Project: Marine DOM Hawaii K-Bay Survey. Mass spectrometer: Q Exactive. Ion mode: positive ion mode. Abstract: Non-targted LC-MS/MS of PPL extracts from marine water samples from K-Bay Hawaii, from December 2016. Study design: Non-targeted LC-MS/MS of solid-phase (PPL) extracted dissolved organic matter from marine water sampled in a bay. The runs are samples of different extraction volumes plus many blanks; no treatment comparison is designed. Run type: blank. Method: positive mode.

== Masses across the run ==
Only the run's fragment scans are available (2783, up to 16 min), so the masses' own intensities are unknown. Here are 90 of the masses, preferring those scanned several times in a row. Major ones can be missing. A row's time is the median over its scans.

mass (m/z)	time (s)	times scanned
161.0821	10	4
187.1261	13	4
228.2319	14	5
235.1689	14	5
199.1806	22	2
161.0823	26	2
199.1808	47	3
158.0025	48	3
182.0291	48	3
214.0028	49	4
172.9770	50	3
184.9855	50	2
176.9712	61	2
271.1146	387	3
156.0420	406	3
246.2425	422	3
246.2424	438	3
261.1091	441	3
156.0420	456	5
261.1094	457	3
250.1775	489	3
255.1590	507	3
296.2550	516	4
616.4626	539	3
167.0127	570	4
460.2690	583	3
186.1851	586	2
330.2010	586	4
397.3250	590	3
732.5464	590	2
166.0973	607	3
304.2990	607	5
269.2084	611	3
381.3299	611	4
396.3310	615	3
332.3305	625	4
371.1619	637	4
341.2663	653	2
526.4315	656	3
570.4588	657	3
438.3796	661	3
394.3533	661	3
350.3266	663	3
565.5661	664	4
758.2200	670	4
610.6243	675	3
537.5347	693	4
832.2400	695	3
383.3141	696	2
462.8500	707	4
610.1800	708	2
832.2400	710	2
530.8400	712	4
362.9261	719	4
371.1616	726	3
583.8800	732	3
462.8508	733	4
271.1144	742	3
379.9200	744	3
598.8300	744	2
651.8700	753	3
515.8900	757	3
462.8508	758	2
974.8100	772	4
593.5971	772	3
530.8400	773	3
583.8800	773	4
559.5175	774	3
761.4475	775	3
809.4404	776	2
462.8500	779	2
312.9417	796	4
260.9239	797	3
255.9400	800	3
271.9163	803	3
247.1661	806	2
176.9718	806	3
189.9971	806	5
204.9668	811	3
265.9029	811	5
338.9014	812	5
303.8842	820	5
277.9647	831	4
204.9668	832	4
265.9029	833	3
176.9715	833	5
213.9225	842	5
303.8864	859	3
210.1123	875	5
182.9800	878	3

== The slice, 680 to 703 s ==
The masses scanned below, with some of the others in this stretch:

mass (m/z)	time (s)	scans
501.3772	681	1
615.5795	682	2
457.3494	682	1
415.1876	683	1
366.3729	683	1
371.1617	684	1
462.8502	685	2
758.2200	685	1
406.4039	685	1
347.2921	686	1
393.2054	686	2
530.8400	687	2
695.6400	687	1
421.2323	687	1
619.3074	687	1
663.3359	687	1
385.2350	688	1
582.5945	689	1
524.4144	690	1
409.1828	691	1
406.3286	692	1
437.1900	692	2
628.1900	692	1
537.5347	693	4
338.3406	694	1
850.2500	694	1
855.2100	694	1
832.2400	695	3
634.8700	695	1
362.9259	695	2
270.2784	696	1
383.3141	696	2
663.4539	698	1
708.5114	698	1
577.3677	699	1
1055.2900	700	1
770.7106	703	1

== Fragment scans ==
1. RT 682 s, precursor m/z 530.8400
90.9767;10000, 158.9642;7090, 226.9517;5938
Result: Reads as salt cluster ion (C5H9O12Cl2Na7K+). (p = 0.85)

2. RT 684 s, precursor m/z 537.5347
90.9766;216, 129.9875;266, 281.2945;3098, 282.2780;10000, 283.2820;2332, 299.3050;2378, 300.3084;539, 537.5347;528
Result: [M+H]+ of C34H68N2O2; a weak lead is N-[2-(hexadecanoylamino)ethyl]hexadecanamide, CCCCCCCCCCCCCCCC(=O)NCCNC(=O)CCCCCCCCCCCCCCC or something close to it. (p = 0.68). Class: Fatty Acyls.
Fragment ions:
  281.2945: C18H37N2+
  282.2780: C18H36NO+
  299.3050: C18H39N2O+
  537.5347: precursor

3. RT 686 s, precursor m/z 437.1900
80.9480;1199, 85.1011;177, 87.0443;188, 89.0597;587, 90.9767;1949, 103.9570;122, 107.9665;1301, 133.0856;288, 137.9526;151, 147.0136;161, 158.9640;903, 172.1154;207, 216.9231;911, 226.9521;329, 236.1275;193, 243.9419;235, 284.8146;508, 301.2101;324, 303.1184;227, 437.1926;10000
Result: Formula: undetermined. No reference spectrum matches.

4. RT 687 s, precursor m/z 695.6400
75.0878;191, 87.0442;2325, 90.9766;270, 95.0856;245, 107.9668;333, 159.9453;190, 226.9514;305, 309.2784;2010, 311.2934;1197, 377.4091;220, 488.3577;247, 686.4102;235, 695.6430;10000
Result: Formula: undetermined. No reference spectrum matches.

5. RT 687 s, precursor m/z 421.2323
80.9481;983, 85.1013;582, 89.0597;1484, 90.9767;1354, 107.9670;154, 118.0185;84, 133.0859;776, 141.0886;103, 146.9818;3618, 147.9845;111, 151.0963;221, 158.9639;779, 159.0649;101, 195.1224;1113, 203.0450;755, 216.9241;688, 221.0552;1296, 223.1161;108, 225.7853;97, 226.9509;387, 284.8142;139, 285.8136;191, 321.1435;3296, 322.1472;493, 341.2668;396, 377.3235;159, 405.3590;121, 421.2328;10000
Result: Likely Tri(butoxyethyl)phosphate, CCCCOCCOP(=O)(OCCOCCCC)OCCOCCCC or a close isomer (C18H39O7P, [M+Na]+). (p = 0.74).
Chance of each structure for C18H39O7P [M+Na]+:
  Tri(butoxyethyl)phosphate, CCCCOCCOP(=O)(OCCOCCCC)OCCOCCCC, p=0.37
  tris[2-(2-methylpropoxy)ethyl] phosphate, CC(C)COCCOP(=O)(OCCOCC(C)C)OCCOCC(C)C, p=0.06
  tris(6-hydroxyhexyl) phosphate, O=P(OCCCCCCO)(OCCCCCCO)OCCCCCCO, p=0.04
  none of these, p=0.53
Fragment ions:
  85.1013: C6H13+
  89.0597: C4H9O2+
  133.0859: C6H13O3+
  146.9818: C2H5NaO4P+
  151.0963: C6H15O4+
  203.0450: C6H13NaO4P+
  221.0552: C6H15NaO5P+
  321.1435: C12H27NaO6P+ (C6H12O lost)
  341.2668: C18H38NaO4+ (HPO3 lost)
  421.2328: precursor

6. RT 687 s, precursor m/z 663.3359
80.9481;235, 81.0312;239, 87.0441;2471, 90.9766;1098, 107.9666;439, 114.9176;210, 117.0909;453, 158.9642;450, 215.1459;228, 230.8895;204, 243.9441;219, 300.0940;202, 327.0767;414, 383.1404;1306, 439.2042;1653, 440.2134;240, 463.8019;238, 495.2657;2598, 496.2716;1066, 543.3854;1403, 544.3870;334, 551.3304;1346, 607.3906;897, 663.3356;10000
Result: Tentative composition C31H47N6O10+. The call may need more than this one scan. (p = 0.54).
Fragment ions:
  87.0441: C4H7O2+
  117.0909: C6H13O2+
  383.1404: C12H23N4O10+
  440.2134: C19H30N5O7+
  495.2657: C20H39N4O10+ (C11H8N2 lost)
  551.3304: C29H47N2O8+ (C2N4O2 lost)
  663.3356: precursor

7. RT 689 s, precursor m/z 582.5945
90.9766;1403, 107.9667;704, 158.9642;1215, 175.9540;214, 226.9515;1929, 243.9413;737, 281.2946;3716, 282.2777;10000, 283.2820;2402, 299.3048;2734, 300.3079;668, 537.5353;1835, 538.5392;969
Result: Likely N-[2-(hexadecanoylamino)ethyl]octadecanamide, CCCCCCCCCCCCCCCCCC(=O)NCCNC(=O)CCCCCCCCCCCCCCC or a close isomer (C36H72N2O2, [M+NH4]+). (p = 0.72).
Fragment ions:
  281.2946: C18H37N2+
  282.2777: C18H36NO+
  299.3048: C18H39N2O+
  537.5353: C34H69N2O2+ (C2H7N lost)

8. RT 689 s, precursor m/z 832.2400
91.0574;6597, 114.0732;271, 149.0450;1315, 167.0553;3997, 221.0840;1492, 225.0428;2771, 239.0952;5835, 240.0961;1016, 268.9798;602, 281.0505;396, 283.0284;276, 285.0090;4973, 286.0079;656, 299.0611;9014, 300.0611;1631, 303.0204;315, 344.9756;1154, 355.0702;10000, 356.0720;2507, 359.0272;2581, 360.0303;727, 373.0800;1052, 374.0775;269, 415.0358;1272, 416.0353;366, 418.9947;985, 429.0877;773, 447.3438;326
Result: Likely siloxane background ion. (p = 0.95)

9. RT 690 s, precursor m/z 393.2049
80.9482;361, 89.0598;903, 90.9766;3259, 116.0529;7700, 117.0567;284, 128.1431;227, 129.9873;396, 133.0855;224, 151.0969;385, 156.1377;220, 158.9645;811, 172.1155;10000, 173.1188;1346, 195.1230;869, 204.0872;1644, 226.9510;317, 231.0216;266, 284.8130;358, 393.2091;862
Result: Tentative composition C18H37N2OS3+. (p = 0.53).
Fragment ions:
  116.0529: C5H10NS+
  172.1155: C9H18NS+
  204.0872: C9H18NS2+ (C9H19NOS lost)
  393.2091: precursor

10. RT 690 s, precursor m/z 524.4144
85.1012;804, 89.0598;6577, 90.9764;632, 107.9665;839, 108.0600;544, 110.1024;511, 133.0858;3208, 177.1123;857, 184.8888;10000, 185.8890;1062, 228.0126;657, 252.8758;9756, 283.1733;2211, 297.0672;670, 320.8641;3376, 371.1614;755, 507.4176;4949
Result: Formula: undetermined. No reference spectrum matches.

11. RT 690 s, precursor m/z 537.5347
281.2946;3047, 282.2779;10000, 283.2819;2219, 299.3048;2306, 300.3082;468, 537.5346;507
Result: [M+H]+ of C34H68N2O2; a weak lead is N-[2-(hexadecanoylamino)ethyl]hexadecanamide, CCCCCCCCCCCCCCCC(=O)NCCNC(=O)CCCCCCCCCCCCCCC or something close to it. (p = 0.68). Class: Fatty Acyls.
Fragment ions:
  281.2946: C18H37N2+
  282.2779: C18H36NO+
  299.3048: C18H39N2O+
  537.5346: precursor

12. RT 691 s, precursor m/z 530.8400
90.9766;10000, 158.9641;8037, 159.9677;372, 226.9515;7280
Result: Reads as salt cluster ion (C5H9O12Cl2Na7K+). (p = 0.85)

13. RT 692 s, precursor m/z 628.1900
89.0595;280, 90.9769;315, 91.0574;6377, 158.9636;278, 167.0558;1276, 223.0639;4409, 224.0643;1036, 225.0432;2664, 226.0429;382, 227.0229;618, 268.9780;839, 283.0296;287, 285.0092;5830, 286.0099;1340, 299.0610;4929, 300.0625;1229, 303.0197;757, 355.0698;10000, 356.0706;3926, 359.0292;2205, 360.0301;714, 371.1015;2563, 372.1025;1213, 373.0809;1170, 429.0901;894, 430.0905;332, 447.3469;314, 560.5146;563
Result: Likely siloxane background ion. (p = 0.95)

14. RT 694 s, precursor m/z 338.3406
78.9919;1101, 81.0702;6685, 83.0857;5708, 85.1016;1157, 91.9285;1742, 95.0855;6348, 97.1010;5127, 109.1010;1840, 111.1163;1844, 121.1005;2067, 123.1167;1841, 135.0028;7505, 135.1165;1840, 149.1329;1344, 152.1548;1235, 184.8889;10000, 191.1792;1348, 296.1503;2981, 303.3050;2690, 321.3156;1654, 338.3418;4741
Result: Ion formula C22H44NO+; adduct and structure open. (p = 0.99).
Fragment ions:
  81.0702: C6H9+
  83.0857: C6H11+
  85.1016: C6H13+
  95.0855: C7H11+
  97.1010: C7H13+
  109.1010: C8H13+
  111.1163: C8H15+
  121.1005: C9H13+
  123.1167: C9H15+
  135.1165: C10H15+
  149.1329: C11H17+
  303.3050: C22H39+ (H2O + NH3 lost)
  321.3156: C22H41O+ (NH3 lost)
  338.3418: precursor

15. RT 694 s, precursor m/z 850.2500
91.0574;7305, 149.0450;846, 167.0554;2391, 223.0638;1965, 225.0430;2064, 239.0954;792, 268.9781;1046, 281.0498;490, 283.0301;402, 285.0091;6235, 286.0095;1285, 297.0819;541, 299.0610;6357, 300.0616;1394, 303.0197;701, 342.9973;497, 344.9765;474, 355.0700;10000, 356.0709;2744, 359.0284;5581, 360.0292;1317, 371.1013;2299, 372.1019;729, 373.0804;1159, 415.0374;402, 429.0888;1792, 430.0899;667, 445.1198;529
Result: Likely siloxane background ion. (p = 0.95)

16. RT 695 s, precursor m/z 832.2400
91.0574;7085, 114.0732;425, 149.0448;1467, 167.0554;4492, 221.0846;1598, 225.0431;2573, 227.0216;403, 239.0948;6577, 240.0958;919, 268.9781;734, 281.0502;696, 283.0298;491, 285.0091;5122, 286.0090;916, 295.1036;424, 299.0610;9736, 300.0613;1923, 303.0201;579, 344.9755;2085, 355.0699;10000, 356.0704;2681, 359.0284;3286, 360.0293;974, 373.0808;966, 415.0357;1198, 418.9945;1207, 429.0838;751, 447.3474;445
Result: Likely siloxane background ion. (p = 0.95)

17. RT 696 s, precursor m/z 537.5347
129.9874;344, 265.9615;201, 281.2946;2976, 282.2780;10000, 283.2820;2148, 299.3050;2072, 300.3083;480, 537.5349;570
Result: [M+H]+ of C34H68N2O2; a weak lead is N-[2-(hexadecanoylamino)ethyl]hexadecanamide, CCCCCCCCCCCCCCCC(=O)NCCNC(=O)CCCCCCCCCCCCCCC or something close to it. (p = 0.68). Class: Fatty Acyls.
Fragment ions:
  281.2946: C18H37N2+
  282.2780: C18H36NO+
  299.3050: C18H39N2O+
  537.5349: precursor

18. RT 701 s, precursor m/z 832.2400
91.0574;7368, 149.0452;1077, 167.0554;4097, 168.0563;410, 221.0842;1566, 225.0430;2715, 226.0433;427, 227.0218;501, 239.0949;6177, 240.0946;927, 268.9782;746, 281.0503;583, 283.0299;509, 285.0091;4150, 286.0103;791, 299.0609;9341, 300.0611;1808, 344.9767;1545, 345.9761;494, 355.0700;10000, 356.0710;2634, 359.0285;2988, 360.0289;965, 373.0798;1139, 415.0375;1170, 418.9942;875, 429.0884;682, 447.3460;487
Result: Likely siloxane background ion. (p = 0.95)

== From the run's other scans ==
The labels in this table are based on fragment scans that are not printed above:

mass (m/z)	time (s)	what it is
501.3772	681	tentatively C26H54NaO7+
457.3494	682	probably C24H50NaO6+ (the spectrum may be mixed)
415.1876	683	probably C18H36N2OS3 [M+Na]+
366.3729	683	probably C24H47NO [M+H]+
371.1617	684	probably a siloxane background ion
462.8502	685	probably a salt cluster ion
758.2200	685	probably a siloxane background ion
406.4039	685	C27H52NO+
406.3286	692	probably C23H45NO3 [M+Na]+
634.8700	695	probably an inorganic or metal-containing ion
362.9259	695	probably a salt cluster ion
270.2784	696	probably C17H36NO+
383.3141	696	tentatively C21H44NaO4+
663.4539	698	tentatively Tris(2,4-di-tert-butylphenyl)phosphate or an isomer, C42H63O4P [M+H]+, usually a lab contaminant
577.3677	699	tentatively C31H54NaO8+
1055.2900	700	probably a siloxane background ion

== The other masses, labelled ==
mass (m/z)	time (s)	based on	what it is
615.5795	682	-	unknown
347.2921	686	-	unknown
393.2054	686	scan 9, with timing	probably [M+H]+ of the molecule that gives 415.1876 (C18H36N2OS3)
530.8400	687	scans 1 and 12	probably a salt cluster ion
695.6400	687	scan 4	unknown
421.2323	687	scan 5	likely Tri(butoxyethyl)phosphate or an isomer, C18H39O7P [M+Na]+, usually a lab contaminant
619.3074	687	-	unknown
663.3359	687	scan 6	tentatively C31H47N6O10+
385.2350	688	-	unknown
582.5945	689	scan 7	likely N-[2-(hexadecanoylamino)ethyl]octadecanamide or an isomer, C36H72N2O2 [M+NH4]+, usually a lab contaminant
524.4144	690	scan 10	unknown
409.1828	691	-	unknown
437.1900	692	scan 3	unknown
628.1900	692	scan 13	probably a siloxane background ion
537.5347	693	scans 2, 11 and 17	tentatively N-[2-(hexadecanoylamino)ethyl]hexadecanamide or an isomer, C34H68N2O2 [M+H]+, usually a lab contaminant
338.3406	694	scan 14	C22H44NO+
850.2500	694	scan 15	probably a siloxane background ion
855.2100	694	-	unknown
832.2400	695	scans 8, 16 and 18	probably a siloxane background ion
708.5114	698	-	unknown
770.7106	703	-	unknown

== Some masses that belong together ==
- At 683 s, 2 masses probably come from one molecule, C18H36N2OS3: 415.1876 [M+Na]+ and 393.2054 [M+H]+.